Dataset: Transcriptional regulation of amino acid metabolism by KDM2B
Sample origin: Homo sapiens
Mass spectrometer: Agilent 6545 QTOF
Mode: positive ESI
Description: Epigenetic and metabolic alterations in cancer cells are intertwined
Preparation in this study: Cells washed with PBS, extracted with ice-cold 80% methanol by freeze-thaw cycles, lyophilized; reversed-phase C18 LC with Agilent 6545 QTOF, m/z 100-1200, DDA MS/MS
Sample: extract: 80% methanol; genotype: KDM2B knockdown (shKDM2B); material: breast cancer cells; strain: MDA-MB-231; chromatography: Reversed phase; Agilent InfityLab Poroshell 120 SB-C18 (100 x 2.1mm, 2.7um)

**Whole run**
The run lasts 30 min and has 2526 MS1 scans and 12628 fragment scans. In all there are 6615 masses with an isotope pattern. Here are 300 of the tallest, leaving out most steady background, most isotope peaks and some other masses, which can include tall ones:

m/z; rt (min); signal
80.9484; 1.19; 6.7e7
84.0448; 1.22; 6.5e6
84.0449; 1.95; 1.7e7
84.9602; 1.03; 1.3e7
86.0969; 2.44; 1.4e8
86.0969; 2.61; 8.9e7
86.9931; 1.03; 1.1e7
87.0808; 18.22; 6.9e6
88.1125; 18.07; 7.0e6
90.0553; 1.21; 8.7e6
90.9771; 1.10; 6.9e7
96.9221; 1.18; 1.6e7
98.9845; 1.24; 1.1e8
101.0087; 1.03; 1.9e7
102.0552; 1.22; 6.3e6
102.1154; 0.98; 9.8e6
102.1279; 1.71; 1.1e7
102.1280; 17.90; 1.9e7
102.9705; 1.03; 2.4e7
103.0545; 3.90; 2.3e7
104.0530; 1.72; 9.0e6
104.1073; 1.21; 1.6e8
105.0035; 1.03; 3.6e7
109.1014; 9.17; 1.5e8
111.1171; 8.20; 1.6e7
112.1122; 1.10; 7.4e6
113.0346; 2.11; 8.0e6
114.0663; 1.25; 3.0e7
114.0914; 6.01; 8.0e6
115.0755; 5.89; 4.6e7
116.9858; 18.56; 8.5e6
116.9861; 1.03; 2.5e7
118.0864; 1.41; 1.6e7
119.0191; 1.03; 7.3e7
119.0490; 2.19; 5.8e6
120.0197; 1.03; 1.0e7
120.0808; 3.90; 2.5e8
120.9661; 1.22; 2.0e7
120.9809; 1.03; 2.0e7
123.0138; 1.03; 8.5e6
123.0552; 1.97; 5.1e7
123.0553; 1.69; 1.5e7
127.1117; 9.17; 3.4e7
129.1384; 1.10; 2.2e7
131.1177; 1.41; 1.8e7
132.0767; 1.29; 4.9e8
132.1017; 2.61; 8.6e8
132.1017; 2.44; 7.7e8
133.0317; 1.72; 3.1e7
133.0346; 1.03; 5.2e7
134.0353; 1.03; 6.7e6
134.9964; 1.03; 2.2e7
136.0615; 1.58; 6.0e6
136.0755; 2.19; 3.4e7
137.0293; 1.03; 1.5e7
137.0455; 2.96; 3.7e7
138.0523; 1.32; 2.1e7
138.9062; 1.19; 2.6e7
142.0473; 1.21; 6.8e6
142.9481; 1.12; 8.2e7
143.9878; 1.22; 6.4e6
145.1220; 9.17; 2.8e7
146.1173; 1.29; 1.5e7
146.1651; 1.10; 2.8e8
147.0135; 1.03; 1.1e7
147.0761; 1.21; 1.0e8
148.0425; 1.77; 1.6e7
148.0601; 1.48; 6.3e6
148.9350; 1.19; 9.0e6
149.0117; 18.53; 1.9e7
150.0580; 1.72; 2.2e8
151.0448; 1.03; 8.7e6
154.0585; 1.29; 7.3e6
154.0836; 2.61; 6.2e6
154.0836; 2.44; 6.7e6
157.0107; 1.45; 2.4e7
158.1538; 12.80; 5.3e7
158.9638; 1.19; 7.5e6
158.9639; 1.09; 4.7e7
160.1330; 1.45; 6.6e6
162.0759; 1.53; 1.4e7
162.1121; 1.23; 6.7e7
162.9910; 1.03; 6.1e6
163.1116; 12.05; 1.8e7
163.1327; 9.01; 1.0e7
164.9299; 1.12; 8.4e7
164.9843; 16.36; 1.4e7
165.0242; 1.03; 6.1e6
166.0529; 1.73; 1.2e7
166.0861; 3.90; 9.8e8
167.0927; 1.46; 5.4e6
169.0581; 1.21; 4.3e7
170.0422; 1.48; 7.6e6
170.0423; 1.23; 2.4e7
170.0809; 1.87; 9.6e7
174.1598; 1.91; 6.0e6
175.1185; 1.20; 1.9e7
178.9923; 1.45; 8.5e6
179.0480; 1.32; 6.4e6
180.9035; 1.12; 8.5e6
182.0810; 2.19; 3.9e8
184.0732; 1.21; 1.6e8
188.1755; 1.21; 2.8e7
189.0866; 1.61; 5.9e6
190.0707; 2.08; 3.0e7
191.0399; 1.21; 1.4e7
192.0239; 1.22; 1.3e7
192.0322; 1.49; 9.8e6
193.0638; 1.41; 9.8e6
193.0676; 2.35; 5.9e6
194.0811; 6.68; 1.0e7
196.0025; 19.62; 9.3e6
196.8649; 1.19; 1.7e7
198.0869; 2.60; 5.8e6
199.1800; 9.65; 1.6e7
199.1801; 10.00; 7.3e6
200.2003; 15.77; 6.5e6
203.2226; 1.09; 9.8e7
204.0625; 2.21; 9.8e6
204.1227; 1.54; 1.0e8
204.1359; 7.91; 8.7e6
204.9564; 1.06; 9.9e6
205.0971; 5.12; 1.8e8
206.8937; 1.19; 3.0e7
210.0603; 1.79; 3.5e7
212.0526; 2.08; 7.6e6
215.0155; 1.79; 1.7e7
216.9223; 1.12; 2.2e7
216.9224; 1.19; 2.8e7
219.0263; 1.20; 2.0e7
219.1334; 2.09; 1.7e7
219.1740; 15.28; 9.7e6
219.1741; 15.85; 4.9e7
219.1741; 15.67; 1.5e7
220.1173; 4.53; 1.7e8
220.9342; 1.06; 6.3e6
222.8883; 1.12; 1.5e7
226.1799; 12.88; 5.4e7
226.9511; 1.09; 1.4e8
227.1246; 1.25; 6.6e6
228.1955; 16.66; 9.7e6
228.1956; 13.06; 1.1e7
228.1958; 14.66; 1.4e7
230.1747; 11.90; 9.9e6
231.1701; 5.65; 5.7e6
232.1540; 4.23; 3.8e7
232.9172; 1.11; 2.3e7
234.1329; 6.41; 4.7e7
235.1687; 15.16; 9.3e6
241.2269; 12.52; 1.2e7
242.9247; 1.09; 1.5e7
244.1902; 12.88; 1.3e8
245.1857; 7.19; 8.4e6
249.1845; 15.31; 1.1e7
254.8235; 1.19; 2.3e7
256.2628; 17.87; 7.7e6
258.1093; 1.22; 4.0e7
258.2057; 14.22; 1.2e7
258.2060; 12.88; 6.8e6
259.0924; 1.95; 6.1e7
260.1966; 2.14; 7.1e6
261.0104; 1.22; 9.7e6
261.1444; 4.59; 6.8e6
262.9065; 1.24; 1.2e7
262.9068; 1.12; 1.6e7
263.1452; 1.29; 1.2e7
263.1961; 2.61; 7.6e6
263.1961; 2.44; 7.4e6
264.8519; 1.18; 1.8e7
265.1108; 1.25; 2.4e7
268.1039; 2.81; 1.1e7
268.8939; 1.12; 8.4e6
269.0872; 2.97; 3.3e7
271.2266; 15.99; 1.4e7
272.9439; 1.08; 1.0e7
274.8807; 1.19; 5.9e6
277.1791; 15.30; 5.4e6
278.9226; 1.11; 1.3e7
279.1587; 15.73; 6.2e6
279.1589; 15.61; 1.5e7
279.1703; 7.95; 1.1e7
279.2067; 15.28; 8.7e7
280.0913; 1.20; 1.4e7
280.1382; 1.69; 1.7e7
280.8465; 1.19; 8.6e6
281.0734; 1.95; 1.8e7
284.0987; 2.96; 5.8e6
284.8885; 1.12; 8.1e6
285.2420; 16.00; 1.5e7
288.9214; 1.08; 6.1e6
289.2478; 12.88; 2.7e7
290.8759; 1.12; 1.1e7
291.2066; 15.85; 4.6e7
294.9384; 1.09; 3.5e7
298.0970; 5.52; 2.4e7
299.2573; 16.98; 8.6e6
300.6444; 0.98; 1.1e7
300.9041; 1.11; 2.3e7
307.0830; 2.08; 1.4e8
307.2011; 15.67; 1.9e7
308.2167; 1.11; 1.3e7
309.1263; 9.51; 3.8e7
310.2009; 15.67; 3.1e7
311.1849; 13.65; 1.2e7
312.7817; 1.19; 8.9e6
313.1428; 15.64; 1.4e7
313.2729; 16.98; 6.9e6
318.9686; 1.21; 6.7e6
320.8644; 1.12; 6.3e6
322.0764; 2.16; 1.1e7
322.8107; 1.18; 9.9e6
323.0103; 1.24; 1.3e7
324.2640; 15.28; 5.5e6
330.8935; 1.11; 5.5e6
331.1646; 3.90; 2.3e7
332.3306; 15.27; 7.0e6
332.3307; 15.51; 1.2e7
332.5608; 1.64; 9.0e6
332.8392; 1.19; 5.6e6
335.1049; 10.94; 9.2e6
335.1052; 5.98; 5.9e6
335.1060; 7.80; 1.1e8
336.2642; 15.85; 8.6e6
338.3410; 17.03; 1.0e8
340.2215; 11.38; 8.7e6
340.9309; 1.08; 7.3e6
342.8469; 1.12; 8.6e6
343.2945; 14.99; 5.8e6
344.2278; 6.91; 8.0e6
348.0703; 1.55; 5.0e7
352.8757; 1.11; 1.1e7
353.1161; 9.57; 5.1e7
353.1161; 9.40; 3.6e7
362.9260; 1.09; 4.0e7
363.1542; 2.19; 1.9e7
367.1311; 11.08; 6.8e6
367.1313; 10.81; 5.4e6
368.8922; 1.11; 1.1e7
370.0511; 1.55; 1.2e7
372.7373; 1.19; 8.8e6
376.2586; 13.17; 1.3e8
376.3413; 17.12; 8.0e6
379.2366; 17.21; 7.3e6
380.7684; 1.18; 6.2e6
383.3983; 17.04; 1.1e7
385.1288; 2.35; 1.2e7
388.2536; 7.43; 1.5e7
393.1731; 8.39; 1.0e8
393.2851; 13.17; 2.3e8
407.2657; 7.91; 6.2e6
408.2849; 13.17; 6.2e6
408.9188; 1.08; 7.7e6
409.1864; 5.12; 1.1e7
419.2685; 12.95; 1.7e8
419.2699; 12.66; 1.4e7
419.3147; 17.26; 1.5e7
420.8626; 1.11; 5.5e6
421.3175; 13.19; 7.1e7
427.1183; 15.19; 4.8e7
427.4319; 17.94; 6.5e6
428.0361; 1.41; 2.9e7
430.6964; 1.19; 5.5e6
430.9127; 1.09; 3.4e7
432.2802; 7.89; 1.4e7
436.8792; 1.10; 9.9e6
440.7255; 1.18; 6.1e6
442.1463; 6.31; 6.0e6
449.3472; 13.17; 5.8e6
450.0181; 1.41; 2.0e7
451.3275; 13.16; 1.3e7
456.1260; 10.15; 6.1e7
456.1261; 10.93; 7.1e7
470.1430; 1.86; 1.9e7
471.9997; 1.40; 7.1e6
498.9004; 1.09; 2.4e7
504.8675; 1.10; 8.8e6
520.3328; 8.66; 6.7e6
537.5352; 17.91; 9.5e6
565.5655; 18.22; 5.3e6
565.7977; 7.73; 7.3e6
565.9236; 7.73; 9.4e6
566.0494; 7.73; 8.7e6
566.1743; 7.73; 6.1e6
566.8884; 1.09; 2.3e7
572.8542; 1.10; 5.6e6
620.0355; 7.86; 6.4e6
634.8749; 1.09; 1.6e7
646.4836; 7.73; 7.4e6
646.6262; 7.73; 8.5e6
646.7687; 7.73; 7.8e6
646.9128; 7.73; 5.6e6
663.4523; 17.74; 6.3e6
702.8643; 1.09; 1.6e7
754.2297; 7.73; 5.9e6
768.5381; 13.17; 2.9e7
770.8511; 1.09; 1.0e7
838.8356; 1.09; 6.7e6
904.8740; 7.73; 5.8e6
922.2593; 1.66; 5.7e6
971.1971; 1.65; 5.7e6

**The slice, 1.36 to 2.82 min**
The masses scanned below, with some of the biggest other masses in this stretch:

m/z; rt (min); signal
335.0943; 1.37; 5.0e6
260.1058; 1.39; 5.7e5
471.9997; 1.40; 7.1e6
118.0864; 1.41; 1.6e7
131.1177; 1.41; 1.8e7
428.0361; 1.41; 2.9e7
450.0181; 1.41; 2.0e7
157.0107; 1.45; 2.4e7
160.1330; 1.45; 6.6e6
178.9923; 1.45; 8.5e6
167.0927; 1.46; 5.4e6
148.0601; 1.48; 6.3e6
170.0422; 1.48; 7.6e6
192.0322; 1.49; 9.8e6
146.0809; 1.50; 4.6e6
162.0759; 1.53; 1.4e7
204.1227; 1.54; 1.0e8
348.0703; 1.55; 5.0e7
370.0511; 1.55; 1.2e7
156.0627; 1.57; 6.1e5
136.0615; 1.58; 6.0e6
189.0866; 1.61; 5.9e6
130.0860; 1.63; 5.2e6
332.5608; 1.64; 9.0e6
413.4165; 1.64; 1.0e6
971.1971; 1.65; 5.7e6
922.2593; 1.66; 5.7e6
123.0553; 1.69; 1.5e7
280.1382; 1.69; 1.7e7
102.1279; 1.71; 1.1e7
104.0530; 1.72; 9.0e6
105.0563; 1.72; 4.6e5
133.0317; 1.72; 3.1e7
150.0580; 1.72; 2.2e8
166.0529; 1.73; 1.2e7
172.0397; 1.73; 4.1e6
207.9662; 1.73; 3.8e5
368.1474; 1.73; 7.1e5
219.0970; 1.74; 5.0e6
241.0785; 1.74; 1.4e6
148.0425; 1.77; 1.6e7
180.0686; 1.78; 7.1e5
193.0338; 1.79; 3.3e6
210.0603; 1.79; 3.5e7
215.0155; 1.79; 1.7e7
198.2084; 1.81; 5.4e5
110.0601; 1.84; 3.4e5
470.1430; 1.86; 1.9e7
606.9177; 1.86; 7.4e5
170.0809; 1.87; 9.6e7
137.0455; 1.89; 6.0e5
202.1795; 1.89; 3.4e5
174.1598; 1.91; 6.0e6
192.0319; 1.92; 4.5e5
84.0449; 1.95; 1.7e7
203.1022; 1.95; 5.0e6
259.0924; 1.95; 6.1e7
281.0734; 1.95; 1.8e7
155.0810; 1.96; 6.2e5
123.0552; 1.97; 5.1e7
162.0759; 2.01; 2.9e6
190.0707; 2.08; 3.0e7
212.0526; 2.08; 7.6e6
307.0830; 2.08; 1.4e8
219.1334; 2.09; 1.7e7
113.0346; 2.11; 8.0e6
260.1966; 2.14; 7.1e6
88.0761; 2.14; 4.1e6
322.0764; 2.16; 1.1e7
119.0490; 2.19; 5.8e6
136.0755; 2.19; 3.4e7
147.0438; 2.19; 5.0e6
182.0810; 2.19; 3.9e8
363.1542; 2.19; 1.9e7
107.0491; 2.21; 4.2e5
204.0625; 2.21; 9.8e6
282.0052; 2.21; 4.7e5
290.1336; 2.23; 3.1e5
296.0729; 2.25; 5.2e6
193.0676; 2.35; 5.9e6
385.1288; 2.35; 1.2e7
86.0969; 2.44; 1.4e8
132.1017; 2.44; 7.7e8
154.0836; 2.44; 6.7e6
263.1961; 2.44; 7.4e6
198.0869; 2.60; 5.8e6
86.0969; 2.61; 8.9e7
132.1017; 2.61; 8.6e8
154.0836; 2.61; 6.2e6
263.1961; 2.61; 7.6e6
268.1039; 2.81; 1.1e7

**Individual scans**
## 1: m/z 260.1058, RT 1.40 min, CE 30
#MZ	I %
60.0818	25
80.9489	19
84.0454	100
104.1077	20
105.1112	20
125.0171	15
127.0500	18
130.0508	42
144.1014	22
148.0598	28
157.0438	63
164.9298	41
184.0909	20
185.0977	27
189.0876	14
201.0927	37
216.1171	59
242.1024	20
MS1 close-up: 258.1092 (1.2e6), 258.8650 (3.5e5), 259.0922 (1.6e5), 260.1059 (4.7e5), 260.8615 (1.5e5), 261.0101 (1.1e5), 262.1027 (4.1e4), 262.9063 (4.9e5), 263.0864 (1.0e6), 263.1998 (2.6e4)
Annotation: Mass differences fit CO2 to 216.1171. By mass alone: 130.0508 C5H8NO3+, 104.1077 C5H14NO+. Commonly read as 104.1077 (choline), though other structures fit.

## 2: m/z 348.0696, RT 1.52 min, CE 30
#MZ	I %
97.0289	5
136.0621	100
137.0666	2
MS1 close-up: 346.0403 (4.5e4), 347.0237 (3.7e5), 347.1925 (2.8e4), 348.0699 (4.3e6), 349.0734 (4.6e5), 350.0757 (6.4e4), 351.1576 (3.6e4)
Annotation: [M+H]+ of C10H14N5O7P, probably adenosine 5'-monophosphate, Nc1ncnc2c1ncn2C1OC(COP(=O)(O)O)C(O)C1O. Likely class: Purine nucleotides.
Chance of each structure for C10H14N5O7P [M+H]+: adenosine 5'-monophosphate, Nc1ncnc2c1ncn2C1OC(COP(=O)(O)O)C(O)C1O, p=0.79 | 2'-Adenylic acid, Nc1ncnc2c1ncn2C1OC(CO)C(O)C1OP(=O)(O)O, p=0.05 | 3'-AMP, Nc1ncnc2c1ncn2C1OC(CO)C(OP(=O)(O)O)C1O, p=0.04 | 7-(5-O-phosphono-ribofuranosyl)-7H-purin-2-amine, N=c1nc2ncn(C3OC(COP(=O)(O)O)C(O)C3O)c2c[nH]1, p=0.03 | none of these, p=0.09
Assigned peaks: 97.0289 C5H5O2+ | 136.0621 C5H6N5+ protonated adenine

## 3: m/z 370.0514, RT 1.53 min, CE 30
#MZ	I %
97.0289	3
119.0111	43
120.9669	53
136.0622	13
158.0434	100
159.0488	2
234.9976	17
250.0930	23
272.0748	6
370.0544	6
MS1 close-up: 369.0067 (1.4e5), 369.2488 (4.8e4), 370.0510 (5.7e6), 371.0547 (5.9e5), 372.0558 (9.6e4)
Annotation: Comes out with scan 2, and together they fit one molecule, C10H14N5O7P, as [M+H]+ there and [M+Na]+ here. [M+Na]+ of C10H14N5O7P; best candidate, uncertain: adenosine 5'-monophosphate, Nc1ncnc2c1ncn2C1OC(COP(=O)(O)O)C(O)C1O. Likely class: Purine nucleotides.
Chance of each structure for C10H14N5O7P [M+Na]+: adenosine 5'-monophosphate, Nc1ncnc2c1ncn2C1OC(COP(=O)(O)O)C(O)C1O, p=0.70 | 3'-AMP, Nc1ncnc2c1ncn2C1OC(CO)C(OP(=O)(O)O)C1O, p=0.03 | none of these, p=0.27
Assigned peaks: 119.0111 C5H4NaO2+ | 136.0622 C5H6N5+ | 370.0544 C10H14N5NaO7P+ precursor

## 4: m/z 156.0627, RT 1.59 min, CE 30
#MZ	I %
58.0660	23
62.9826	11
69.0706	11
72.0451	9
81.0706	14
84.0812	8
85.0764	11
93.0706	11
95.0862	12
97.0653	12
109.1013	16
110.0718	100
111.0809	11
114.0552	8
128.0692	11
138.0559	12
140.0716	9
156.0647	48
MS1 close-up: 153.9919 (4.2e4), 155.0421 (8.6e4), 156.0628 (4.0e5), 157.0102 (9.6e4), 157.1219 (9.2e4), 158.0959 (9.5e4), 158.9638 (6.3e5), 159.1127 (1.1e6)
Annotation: Ion formula probably C5H11NNaO3+. This ion alone may not settle the call. Some main peaks are unassigned, so the spectrum may be mixed.

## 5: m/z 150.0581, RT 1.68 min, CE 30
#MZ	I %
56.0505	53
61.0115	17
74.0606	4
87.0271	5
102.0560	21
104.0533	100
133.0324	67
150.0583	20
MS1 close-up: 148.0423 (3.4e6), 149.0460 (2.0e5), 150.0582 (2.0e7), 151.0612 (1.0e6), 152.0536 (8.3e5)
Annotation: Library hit: Methionine; C5H11NO2S; [M+H]+; CSCCC(N)C(=O)O.
Assigned peaks: 56.0505 C3H6N+ | 61.0115 C2H5S+ | 74.0606 C3H8NO+ | 87.0271 C4H7S+ | 102.0560 C4H8NO2+ | 104.0533 C4H10NS+ | 133.0324 C5H9O2S+ | 150.0583 C5H12NO2S+ precursor

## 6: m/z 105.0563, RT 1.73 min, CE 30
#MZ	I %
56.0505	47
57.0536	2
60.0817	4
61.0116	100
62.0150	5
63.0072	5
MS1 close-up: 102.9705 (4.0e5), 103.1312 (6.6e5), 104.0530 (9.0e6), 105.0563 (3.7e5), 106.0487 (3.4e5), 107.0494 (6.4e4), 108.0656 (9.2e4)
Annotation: Ion C4H10NS+, likely [M+H]+ of C4H9NS; structure open. What was isolated is the M+1 isotope of that ion.

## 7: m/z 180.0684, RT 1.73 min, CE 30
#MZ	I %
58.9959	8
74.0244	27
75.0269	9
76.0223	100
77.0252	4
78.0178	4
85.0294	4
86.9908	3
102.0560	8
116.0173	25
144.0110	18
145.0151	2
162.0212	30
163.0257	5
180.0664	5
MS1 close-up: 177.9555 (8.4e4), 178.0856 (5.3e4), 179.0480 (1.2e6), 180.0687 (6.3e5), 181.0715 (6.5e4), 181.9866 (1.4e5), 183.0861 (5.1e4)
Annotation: Ion C6H14NO3S+, likely [M+H]+ of C6H13NO3S; structure open. Likely class: Carboxylic acids and derivatives.
Assigned peaks: 58.9959 C2H3S+ | 74.0244 C2H4NO2+ | 76.0223 C2H6NS+ | 85.0294 C4H5O2+ | 102.0560 C4H8NO2+ | 116.0173 C4H6NOS+

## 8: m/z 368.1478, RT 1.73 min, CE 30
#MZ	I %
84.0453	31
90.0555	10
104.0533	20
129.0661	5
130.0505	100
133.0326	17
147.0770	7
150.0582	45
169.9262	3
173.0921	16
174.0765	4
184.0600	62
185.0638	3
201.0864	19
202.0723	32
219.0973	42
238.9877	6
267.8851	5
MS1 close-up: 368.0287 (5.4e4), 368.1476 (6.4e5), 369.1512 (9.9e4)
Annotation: By mass alone: 173.0921 C7H13N2O3+, 147.0770 C5H11N2O3+, 130.0505 C5H8NO3+, 129.0661 C5H9N2O2+, 90.0555 C3H8NO2+.

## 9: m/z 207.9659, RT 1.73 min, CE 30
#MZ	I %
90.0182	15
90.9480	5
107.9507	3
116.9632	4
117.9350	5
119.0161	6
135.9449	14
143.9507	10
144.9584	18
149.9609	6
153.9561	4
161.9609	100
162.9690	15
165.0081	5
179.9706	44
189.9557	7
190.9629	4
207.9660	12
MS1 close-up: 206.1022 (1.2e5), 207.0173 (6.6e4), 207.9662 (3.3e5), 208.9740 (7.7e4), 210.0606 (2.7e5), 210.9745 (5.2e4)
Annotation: Reads as inorganic or metal-containing ion.

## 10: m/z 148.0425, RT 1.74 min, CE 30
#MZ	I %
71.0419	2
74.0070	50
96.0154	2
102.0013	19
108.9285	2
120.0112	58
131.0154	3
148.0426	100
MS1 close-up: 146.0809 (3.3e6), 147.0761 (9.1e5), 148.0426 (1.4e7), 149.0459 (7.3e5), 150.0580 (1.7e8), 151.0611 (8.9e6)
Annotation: Ion formula C5H10NO2S+; adduct and structure open. Likely class: Carboxylic acids and derivatives. A better scan would help confirm this.
Chance of each structure: thiomorpholine-3-carboxylic acid, O=C(O)C1CSCCN1 as [M+H]+, p=0.17 | Hydroxyethylcysteine, NC(CSCCO)C(=O)O as [M+H-H2O]+, p=0.13 | none of these, p=0.70
Assigned peaks: 74.0070 C2H4NS+ | 102.0013 C3H4NOS+ | 120.0112 C3H6NO2S+ | 148.0426 C5H10NO2S+ precursor

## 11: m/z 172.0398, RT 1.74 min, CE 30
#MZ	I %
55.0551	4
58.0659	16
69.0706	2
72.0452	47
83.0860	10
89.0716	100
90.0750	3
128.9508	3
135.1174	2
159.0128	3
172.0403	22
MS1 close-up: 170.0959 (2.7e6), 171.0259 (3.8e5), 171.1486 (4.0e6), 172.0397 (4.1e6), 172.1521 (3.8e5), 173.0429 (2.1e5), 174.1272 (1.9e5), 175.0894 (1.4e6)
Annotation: Elutes with scan 5, and the two masses fit one molecule, C5H11NO2S, as [M+H]+ there and [M+Na]+ here. That would make the ion C5H11NNaO2S+.

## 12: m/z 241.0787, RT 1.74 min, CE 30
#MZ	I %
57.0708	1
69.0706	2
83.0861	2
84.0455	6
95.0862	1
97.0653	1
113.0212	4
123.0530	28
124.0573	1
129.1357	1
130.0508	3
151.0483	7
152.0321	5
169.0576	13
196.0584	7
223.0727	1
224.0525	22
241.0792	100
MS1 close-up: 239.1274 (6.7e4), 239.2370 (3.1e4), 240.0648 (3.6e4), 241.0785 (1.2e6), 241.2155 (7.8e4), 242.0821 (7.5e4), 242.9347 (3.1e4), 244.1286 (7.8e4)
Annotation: [M+Na]+ of C8H14N2O5; best candidate, uncertain: N-lactoylglutamine, CC(O)C(=O)NC(CCC(N)=O)C(=O)O. Likely class: Carboxylic acids and derivatives.
Chance of each structure for C8H14N2O5 [M+Na]+: N-lactoylglutamine, CC(O)C(=O)NC(CCC(N)=O)C(=O)O, p=0.67 | none of these, p=0.33
Assigned peaks: 69.0706 C5H9+ | 83.0861 C6H11+ | 84.0455 C4H6NO+ | 113.0212 C3H6NaO3+ | 123.0530 C4H8N2NaO+ | 130.0508 C5H8NO3+ | 151.0483 C5H8N2NaO2+ | 152.0321 C5H7NNaO3+ | 196.0584 C7H11NNaO4+ | 241.0792 C8H14N2NaO5+ precursor

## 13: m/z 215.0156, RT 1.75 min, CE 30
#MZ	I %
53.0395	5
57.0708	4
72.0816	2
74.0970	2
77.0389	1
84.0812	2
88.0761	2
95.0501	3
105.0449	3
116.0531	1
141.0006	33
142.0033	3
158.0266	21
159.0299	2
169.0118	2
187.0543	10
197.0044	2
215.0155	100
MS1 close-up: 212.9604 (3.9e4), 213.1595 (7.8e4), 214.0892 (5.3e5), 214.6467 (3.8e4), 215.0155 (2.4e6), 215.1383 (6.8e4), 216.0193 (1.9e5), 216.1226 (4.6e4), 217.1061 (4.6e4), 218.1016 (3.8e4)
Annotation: Ion formula probably C6H8NaO7+.

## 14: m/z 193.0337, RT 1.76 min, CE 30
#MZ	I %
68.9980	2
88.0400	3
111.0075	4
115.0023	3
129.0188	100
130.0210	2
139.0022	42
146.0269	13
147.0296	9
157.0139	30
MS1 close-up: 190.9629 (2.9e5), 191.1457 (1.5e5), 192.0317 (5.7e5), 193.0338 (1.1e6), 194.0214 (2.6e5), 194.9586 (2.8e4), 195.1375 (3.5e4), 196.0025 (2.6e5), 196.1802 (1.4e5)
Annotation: Elutes with scan 13, and together they fit one molecule, C6H8O7, as [M+Na]+ there and [M+H]+ here. Citric acid, C6H8O7, [M+H]+, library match (level 2). SMILES OC(=O)C(O)(CC(=O)O)CC(=O)O.
Assigned peaks: 68.9980 C3HO2+ | 111.0075 C5H3O3+ | 115.0023 C4H3O4+ | 129.0188 C5H5O4+ | 147.0296 C5H7O5+ | 157.0139 C6H5O5+

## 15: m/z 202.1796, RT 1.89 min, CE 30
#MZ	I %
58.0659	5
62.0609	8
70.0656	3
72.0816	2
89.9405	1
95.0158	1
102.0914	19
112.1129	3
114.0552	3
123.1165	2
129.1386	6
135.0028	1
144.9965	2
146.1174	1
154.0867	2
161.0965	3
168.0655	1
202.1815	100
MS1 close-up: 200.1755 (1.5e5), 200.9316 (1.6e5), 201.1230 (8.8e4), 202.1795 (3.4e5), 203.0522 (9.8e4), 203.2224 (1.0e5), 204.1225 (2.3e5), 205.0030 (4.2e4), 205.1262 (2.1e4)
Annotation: Ion formula C11H24NO2+; adduct and structure open.
Chance of each structure for C11H23NO2 [M+H]+: 4-Hydroxy-1-(2-hydroxyethyl)-2,2,6,6-tetramethylpiperidine, CC1(C)CC(O)CC(C)(C)N1CCO, p=0.16 | none of these, p=0.84
Assigned peaks: 58.0659 C3H8N+ | 62.0609 C2H8NO+ | 70.0656 C4H8N+ | 72.0816 C4H10N+ | 102.0914 C5H12NO+ | 112.1129 C7H14N+ | 123.1165 C9H15+ | 146.1174 C7H16NO2+ | 202.1815 C11H24NO2+ precursor

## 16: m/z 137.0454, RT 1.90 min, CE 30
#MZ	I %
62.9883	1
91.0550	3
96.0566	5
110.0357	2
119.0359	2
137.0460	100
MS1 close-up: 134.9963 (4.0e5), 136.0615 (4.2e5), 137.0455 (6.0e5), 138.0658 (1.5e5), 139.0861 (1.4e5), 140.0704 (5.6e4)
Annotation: Ion formula C5H5N4O+; adduct and structure open.

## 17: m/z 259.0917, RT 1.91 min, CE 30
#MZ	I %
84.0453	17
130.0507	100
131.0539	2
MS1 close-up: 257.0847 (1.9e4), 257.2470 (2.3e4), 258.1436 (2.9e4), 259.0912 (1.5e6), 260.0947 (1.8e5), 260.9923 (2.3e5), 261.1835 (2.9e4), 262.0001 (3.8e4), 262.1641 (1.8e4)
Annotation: Ion formula C10H15N2O6+; adduct and structure open. Likely class: Carboxylic acids and derivatives.
Assigned peaks: 84.0453 C4H6NO+ | 130.0507 C5H8NO3+

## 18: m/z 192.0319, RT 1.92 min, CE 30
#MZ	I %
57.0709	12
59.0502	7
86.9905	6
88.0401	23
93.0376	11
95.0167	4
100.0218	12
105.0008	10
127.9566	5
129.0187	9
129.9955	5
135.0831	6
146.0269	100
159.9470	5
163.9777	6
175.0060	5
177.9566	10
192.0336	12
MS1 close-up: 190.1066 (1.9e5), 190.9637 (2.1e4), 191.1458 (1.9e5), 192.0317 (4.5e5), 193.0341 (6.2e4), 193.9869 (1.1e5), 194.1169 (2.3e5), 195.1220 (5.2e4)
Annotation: Ion C6H10NO4S+, likely [M+H]+ of C6H9NO4S; structure open. Likely class: Carboxylic acids and derivatives.
Chance of each structure for C6H9NO4S [M+H]+: 2-methyl-1,3-thiazolidine-2,4-dicarboxylic acid, CC1(C(=O)O)NC(C(=O)O)CS1, p=0.50 | 2-(carboxymethyl)-1,3-thiazolidine-4-carboxylic acid, O=C(O)CC1NC(C(=O)O)CS1, p=0.08 | 2-methyl-1,3-thiazolidine-2,5-dicarboxylic acid, CC1(C(=O)O)NCC(C(=O)O)S1, p=0.05 | thiomorpholine-3,5-dicarboxylic acid, O=C(O)C1CSCC(C(=O)O)N1, p=0.04 | none of these, p=0.33
Assigned peaks: 57.0709 C4H9+ | 59.0502 C3H7O+ | 86.9905 C3H3OS+ | 88.0401 C3H6NO2+ | 93.0376 C3H9OS+ | 100.0218 C4H6NS+ | 105.0008 C3H5O2S+ | 129.0187 C5H5O4+ | 129.9955 C4H4NO2S+ | 146.0269 C5H8NO2S+ | 175.0060 C6H7O4S+ | 192.0336 C6H10NO4S+ precursor

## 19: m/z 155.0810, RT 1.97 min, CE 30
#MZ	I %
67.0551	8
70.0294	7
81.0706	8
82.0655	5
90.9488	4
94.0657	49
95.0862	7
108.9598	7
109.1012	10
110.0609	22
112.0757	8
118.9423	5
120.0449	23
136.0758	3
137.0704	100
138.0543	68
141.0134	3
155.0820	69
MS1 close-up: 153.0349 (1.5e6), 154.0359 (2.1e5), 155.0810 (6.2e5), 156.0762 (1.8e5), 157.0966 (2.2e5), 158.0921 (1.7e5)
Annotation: Ion C7H11N2O2+, likely [M+H]+ of C7H10N2O2; structure open.
Assigned peaks: 67.0551 C5H7+ | 70.0294 C3H4NO+ | 81.0706 C6H9+ | 82.0655 C5H8N+ | 94.0657 C6H8N+ | 110.0609 C6H8NO+ | 112.0757 C6H10NO+ | 120.0449 C7H6NO+ | 137.0704 C7H9N2O+ | 155.0820 C7H11N2O2+ precursor

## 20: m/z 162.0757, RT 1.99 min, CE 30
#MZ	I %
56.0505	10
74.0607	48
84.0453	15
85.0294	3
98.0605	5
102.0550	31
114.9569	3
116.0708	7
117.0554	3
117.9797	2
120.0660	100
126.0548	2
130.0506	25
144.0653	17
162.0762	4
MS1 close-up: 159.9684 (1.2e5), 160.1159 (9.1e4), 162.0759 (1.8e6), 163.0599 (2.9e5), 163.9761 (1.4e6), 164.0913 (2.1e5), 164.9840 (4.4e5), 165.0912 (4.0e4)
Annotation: Ion C6H12NO4+, likely [M+H]+ of C6H11NO4; structure open. Likely class: Carboxylic acids and derivatives.
Chance of each structure for C6H11NO4 [M+H]+: N-acetyl-threonine, CC(=O)NC(C(=O)O)C(C)O, p=0.35 | none of these, p=0.65
Assigned peaks: 56.0505 C3H6N+ | 74.0607 C3H8NO+ | 84.0453 C4H6NO+ | 98.0605 C5H8NO+ | 102.0550 C4H8NO2+ | 116.0708 C5H10NO2+ | 120.0660 C4H10NO3+ | 130.0506 C5H8NO3+ | 144.0653 C6H10NO3+ | 162.0762 C6H12NO4+ precursor

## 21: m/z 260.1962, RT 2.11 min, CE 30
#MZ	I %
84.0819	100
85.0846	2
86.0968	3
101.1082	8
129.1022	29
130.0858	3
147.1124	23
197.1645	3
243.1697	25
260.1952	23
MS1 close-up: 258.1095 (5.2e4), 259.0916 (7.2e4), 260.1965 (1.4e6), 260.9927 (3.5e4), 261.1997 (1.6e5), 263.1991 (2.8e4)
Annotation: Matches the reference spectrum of H-Lys-Leu-OH. Formula C12H25N3O3, ion [M+H]+, structure CC(C)CC(NC(=O)C(N)CCCCN)C(=O)O. The spectrum does not separate it from Lysyl-Isoleucine (CCC(C)C(NC(=O)C(N)CCCCN)C(=O)O). Class: Organic acids and derivatives > Carboxylic acids and derivatives.
Assigned peaks: 84.0819 C5H10N+ | 86.0968 C5H12N+ | 101.1082 C5H13N2+ | 129.1022 C6H13N2O+ | 130.0858 C6H12NO2+ | 147.1124 C6H15N2O2+ | 197.1645 C11H21N2O+ | 260.1952 C12H26N3O3+ precursor

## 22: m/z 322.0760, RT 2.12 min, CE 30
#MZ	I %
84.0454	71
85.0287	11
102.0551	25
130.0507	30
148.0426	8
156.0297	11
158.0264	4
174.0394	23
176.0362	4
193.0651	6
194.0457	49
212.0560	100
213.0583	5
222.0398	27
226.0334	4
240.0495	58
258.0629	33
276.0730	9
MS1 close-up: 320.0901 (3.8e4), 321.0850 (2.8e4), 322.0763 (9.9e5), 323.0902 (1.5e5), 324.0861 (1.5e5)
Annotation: Ion C11H16NO10+, likely [M+H]+ of C11H15NO10; structure open. Likely class: Carboxylic acids and derivatives.
Assigned peaks: 84.0454 C4H6NO+ | 85.0287 C4H5O2+ | 102.0551 C4H8NO2+ | 130.0507 C5H8NO3+ | 156.0297 C6H6NO4+ | 174.0394 C6H8NO5+ | 194.0457 C9H8NO4+ | 212.0560 C9H10NO5+ | 222.0398 C10H8NO5+ | 276.0730 C10H14NO8+

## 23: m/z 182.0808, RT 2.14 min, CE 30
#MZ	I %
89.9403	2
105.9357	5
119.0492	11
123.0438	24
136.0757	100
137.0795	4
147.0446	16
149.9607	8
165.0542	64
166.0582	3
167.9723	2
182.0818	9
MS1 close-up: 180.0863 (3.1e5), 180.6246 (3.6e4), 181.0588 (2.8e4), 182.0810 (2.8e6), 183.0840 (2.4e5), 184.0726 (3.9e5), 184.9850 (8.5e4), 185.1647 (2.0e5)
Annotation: Putatively Tyrosine (C9H11NO3, [M+H]+): c1cc(CC(N)C(=O)O)ccc1O Regioisomers cannot be ruled out by MS2.
Assigned peaks: 119.0492 C8H7O+ | 123.0438 C7H7O2+ | 136.0757 C8H10NO+ | 147.0446 C9H7O2+ | 165.0542 C9H9O3+ | 182.0818 C9H12NO3+ precursor

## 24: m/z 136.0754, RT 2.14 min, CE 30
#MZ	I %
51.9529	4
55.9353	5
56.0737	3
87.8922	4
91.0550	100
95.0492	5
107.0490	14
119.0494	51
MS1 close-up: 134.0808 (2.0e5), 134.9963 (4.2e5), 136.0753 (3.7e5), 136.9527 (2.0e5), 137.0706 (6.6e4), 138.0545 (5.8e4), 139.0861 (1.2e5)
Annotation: Comes out with scan 23, which has this ion among its fragments, so it may be a piece broken off in the ion source. Going by this scan only: Ion formula C8H10NO+; adduct and structure open. Possibly formed in the source.
Assigned peaks: 91.0550 C7H7+ | 95.0492 C6H7O+ | 107.0490 C7H7O+ | 119.0494 C8H7O+

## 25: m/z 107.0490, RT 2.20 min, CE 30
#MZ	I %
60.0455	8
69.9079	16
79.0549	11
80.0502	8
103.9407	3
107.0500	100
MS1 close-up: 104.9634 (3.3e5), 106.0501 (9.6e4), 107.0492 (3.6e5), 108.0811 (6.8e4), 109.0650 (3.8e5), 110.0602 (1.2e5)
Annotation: Ion formula probably C7H7O+.

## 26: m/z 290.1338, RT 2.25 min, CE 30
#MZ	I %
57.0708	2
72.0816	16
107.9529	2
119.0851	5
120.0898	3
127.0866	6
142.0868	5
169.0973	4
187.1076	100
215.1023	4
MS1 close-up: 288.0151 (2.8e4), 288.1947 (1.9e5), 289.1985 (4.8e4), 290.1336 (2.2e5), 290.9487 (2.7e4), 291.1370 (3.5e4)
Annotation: [M+H]+ of C11H19N3O6; a weak lead is Asp-Val-Gly, CC(C)C(NC(=O)C(N)CC(=O)O)C(=O)NCC(=O)O or something close to it. Likely class: Polypeptides.
Assigned peaks: 72.0816 C4H10N+ | 119.0851 C9H11+ | 127.0866 C6H11N2O+ | 142.0868 C7H12NO2+ | 187.1076 C8H15N2O3+

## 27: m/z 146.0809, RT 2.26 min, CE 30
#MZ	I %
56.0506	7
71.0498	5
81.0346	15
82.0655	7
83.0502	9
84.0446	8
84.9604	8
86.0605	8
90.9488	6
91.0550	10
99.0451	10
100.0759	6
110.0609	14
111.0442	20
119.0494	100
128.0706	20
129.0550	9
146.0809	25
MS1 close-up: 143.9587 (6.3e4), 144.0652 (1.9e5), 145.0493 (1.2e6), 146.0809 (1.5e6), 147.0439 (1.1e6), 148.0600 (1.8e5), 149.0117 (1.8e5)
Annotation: Ion formula C6H12NO3+; adduct and structure open. Some main peaks are unassigned, so the spectrum may be mixed.

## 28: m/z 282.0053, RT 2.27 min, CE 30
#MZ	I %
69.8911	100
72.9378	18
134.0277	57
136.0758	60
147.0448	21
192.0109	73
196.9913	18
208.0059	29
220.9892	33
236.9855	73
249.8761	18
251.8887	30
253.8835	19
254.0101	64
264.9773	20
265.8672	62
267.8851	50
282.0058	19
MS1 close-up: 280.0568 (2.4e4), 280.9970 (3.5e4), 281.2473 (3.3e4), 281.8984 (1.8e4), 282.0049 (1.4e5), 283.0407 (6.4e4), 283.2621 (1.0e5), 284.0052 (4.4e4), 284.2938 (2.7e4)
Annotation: Mass differences fit CH3NO to 236.9855, C2H2O3 to 208.0059.

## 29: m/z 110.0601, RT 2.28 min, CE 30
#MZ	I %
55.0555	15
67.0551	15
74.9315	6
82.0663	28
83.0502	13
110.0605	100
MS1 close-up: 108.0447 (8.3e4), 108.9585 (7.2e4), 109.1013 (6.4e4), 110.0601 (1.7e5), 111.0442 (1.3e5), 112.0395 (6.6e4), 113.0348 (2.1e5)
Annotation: Ion formula C6H8NO+; adduct and structure open. A better scan would help confirm this.
Assigned peaks: 67.0551 C5H7+ | 82.0663 C5H8N+ | 83.0502 C5H7O+ | 110.0605 C6H8NO+ precursor

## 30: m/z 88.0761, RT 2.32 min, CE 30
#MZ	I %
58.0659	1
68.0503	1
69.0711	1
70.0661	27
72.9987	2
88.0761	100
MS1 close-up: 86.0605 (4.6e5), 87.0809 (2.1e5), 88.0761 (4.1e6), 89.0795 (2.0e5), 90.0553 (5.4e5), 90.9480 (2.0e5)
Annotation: Ion formula C4H10NO+; adduct and structure open.
Chance of each structure: Diethanolamine, OCCNCCO as [M+H-H2O]+, p=0.28 | 1,2-dimethylaziridin-2-ol, CN1CC1(C)O as [M+H]+, p=0.05 | 2-(1-Aziridinyl)ethanol, OCCN1CC1 as [M+H]+, p=0.04 | none of these, p=0.63
Assigned peaks: 70.0661 C4H8N+ | 88.0761 C4H10NO+ precursor

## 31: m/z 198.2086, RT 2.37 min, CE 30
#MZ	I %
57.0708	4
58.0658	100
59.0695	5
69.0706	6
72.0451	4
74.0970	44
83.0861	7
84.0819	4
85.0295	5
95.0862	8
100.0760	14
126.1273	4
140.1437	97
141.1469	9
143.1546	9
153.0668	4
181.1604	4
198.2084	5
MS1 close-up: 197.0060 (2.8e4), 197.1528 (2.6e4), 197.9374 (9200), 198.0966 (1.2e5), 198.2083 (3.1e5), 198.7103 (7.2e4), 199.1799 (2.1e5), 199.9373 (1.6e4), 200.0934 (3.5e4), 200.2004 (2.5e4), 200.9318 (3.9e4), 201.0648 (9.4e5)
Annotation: By mass alone: 143.1546 C8H19N2+, 140.1437 C9H18N+.

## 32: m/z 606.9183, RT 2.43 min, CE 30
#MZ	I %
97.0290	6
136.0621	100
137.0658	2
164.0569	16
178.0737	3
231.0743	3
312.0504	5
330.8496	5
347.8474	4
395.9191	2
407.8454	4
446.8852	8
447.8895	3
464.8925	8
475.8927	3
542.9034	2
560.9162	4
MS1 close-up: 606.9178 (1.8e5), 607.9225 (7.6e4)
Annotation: By mass alone: 164.0569 C6H6N5O+, 136.0621 C5H6N5+, 97.0290 C5H5O2+. Commonly read as 136.0621 (protonated adenine), though other structures fit.

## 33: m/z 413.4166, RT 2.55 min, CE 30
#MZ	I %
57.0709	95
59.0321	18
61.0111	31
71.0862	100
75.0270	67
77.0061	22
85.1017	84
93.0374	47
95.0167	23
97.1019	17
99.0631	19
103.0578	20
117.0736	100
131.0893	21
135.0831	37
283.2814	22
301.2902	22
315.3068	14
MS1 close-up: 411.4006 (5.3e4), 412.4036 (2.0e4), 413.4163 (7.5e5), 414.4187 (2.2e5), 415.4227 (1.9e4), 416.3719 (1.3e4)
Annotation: By mass alone: 97.1019 C7H13+, 85.1017 C6H13+, 71.0862 C5H11+.

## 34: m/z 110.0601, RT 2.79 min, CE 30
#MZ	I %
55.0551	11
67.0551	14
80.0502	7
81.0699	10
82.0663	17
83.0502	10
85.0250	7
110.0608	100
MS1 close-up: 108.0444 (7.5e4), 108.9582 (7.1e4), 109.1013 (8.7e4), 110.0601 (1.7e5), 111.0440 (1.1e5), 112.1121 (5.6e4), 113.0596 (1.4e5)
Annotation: Ion formula C6H8NO+; adduct and structure open.
Assigned peaks: 55.0551 C4H7+ | 67.0551 C5H7+ | 80.0502 C5H6N+ | 82.0663 C5H8N+ | 83.0502 C5H7O+ | 110.0608 C6H8NO+ precursor

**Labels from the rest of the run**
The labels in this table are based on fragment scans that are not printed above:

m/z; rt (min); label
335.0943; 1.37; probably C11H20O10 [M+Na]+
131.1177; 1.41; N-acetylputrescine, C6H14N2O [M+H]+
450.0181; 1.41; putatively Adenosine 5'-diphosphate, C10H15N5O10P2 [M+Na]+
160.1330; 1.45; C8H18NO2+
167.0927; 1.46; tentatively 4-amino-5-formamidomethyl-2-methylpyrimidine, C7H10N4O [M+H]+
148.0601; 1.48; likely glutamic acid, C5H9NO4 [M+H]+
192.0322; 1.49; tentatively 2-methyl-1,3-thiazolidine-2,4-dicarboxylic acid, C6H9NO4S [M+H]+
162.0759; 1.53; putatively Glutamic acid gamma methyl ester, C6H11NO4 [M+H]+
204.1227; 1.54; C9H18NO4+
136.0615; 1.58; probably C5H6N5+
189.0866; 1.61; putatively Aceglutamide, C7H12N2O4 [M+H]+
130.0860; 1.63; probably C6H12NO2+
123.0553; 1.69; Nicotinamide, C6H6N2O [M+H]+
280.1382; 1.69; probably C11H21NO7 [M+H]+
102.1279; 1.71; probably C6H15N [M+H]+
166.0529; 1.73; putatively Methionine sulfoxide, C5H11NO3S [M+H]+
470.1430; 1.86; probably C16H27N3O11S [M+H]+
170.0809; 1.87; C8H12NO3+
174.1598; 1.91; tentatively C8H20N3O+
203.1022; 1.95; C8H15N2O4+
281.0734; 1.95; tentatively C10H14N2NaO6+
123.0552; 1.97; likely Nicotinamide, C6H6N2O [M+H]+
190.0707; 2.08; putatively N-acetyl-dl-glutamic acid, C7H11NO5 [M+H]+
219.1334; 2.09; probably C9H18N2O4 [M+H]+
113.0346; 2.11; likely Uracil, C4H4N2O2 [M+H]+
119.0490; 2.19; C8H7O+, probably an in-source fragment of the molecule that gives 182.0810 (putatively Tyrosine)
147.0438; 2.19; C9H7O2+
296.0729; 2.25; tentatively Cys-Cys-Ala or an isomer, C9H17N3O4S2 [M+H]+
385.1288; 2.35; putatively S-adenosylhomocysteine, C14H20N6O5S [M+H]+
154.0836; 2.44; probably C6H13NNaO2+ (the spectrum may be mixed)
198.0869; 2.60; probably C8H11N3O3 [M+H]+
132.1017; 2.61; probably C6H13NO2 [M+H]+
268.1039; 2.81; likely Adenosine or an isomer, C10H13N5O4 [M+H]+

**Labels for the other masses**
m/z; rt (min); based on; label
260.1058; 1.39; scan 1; unassigned
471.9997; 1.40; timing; probably [M+2Na-H]+ of the molecule that gives 450.0181 (putatively Adenosine 5'-diphosphate)
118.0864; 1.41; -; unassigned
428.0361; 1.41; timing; probably [M+H]+ of the molecule that gives 450.0181 (putatively Adenosine 5'-diphosphate)
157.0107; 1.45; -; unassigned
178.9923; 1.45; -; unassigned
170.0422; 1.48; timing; probably [M+Na]+ of the molecule that gives 148.0601 (likely glutamic acid)
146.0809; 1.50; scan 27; probably C6H12NO3+ (the spectrum may be mixed)
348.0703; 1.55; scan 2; likely adenosine 5'-monophosphate, C10H14N5O7P [M+H]+
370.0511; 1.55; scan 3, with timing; probably [M+Na]+ of the molecule that gives 348.0703 (likely adenosine 5'-monophosphate)
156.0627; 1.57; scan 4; tentatively C5H11NNaO3+ (the spectrum may be mixed)
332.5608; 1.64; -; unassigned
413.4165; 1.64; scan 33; unassigned
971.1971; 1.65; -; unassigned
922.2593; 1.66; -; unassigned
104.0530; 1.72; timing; probably an in-source fragment of the molecule that gives 150.0580 (putatively Methionine)
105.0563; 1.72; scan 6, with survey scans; probably an isotope peak of 104.0530
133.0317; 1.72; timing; probably [M+H-NH3]+ of the molecule that gives 150.0580 (putatively Methionine)
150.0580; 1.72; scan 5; putatively Methionine, C5H11NO2S [M+H]+
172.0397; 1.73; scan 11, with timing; probably [M+Na]+ of the molecule that gives 150.0580 (putatively Methionine)
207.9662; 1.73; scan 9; probably an inorganic or metal-containing ion
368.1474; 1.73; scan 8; unassigned
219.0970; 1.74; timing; probably [M+H]+ of the molecule that gives 241.0785 (tentatively N-lactoylglutamine)
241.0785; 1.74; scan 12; tentatively N-lactoylglutamine, C8H14N2O5 [M+Na]+
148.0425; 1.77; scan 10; probably C5H10NO2S+
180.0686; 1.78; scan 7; probably C6H13NO3S [M+H]+
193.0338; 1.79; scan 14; putatively Citric acid, C6H8O7 [M+H]+
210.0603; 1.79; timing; probably [M+NH4]+ of the molecule that gives 193.0338 (putatively Citric acid)
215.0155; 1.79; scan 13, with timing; probably [M+Na]+ of the molecule that gives 193.0338 (putatively Citric acid)
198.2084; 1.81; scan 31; unassigned
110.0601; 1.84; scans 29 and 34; probably C6H8NO+
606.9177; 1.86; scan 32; unassigned
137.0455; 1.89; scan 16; probably C5H5N4O+
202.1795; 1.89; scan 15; C11H24NO2+
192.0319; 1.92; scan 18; probably C6H9NO4S [M+H]+
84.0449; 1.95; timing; probably an in-source fragment of the molecule that gives 259.0924 (C10H15N2O6+)
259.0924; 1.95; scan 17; C10H15N2O6+
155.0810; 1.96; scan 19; probably C7H10N2O2 [M+H]+
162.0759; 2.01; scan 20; probably C6H11NO4 [M+H]+
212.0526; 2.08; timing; probably [M+Na]+ of the molecule that gives 190.0707 (putatively N-acetyl-dl-glutamic acid)
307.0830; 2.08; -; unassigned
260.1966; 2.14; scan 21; putatively H-Lys-Leu-OH or an isomer, C12H25N3O3 [M+H]+
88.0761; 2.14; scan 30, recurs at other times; C4H10NO+ (perhaps background, or a peak's tail)
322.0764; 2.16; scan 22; probably C11H15NO10 [M+H]+
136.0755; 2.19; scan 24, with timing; C8H10NO+, probably an in-source fragment of the molecule that gives 182.0810 (putatively Tyrosine)
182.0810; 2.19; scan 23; putatively Tyrosine, C9H11NO3 [M+H]+
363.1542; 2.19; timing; probably [2M+H]+ of the molecule that gives 182.0810 (putatively Tyrosine)
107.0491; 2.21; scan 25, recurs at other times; tentatively C7H7O+ (perhaps background, or a peak's tail)
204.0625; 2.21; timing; probably [M+Na]+ of the molecule that gives 182.0810 (putatively Tyrosine)
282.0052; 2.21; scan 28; unassigned
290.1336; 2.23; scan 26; tentatively Asp-Val-Gly or an isomer, C11H19N3O6 [M+H]+
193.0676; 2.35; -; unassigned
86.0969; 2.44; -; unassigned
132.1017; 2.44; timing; probably [M+H]+ of the molecule that gives 154.0836 (C6H13NO2)
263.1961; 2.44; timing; probably [2M+H]+ of the molecule that gives 154.0836 (C6H13NO2)
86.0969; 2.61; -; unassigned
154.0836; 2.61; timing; probably [M+Na]+ of the molecule that gives 132.1017 (C6H13NO2)
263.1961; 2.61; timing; probably [2M+H]+ of the molecule that gives 132.1017 (C6H13NO2)

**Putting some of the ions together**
- At 1.41 min, 3 masses probably come from one molecule, putatively Adenosine 5'-diphosphate (C10H15N5O10P2): 450.0181 [M+Na]+, 428.0361 [M+H]+ and 471.9997 [M+2Na-H]+.
- At 1.48 min, 2 masses probably come from one molecule, likely glutamic acid (C5H9NO4): 148.0601 [M+H]+ and 170.0422 [M+Na]+.
- At 1.55 min, 2 masses probably come from one molecule, likely adenosine 5'-monophosphate (C10H14N5O7P): 348.0703 [M+H]+ and 370.0511 [M+Na]+.
- At 1.72 min, 4 masses probably come from one molecule, putatively Methionine (C5H11NO2S): 150.0580 [M+H]+, 172.0397 [M+Na]+, 133.0317 [M+H-NH3]+ and 104.0530 fragment.
- At 1.74 min, 2 masses probably come from one molecule, tentatively N-lactoylglutamine (C8H14N2O5): 241.0785 [M+Na]+ and 219.0970 [M+H]+.
- At 1.79 min, 3 masses probably come from one molecule, putatively Citric acid (C6H8O7): 193.0338 [M+H]+, 215.0155 [M+Na]+ and 210.0603 [M+NH4]+.
- At 2.08 min, 2 masses probably come from one molecule, putatively N-acetyl-dl-glutamic acid (C7H11NO5): 190.0707 [M+H]+ and 212.0526 [M+Na]+.
- At 2.19 min, 5 masses probably come from one molecule, putatively Tyrosine (C9H11NO3): 182.0810 [M+H]+, 204.0625 [M+Na]+, 363.1542 [2M+H]+, 119.0490 fragment and 136.0755 fragment.
- At 2.44 min, 3 masses probably come from one molecule, C6H13NO2: 154.0836 [M+Na]+, 132.1017 [M+H]+ and 263.1961 [2M+H]+.
- At 2.61 min, 3 masses probably come from one molecule, C6H13NO2: 132.1017 [M+H]+, 154.0836 [M+Na]+ and 263.1961 [2M+H]+.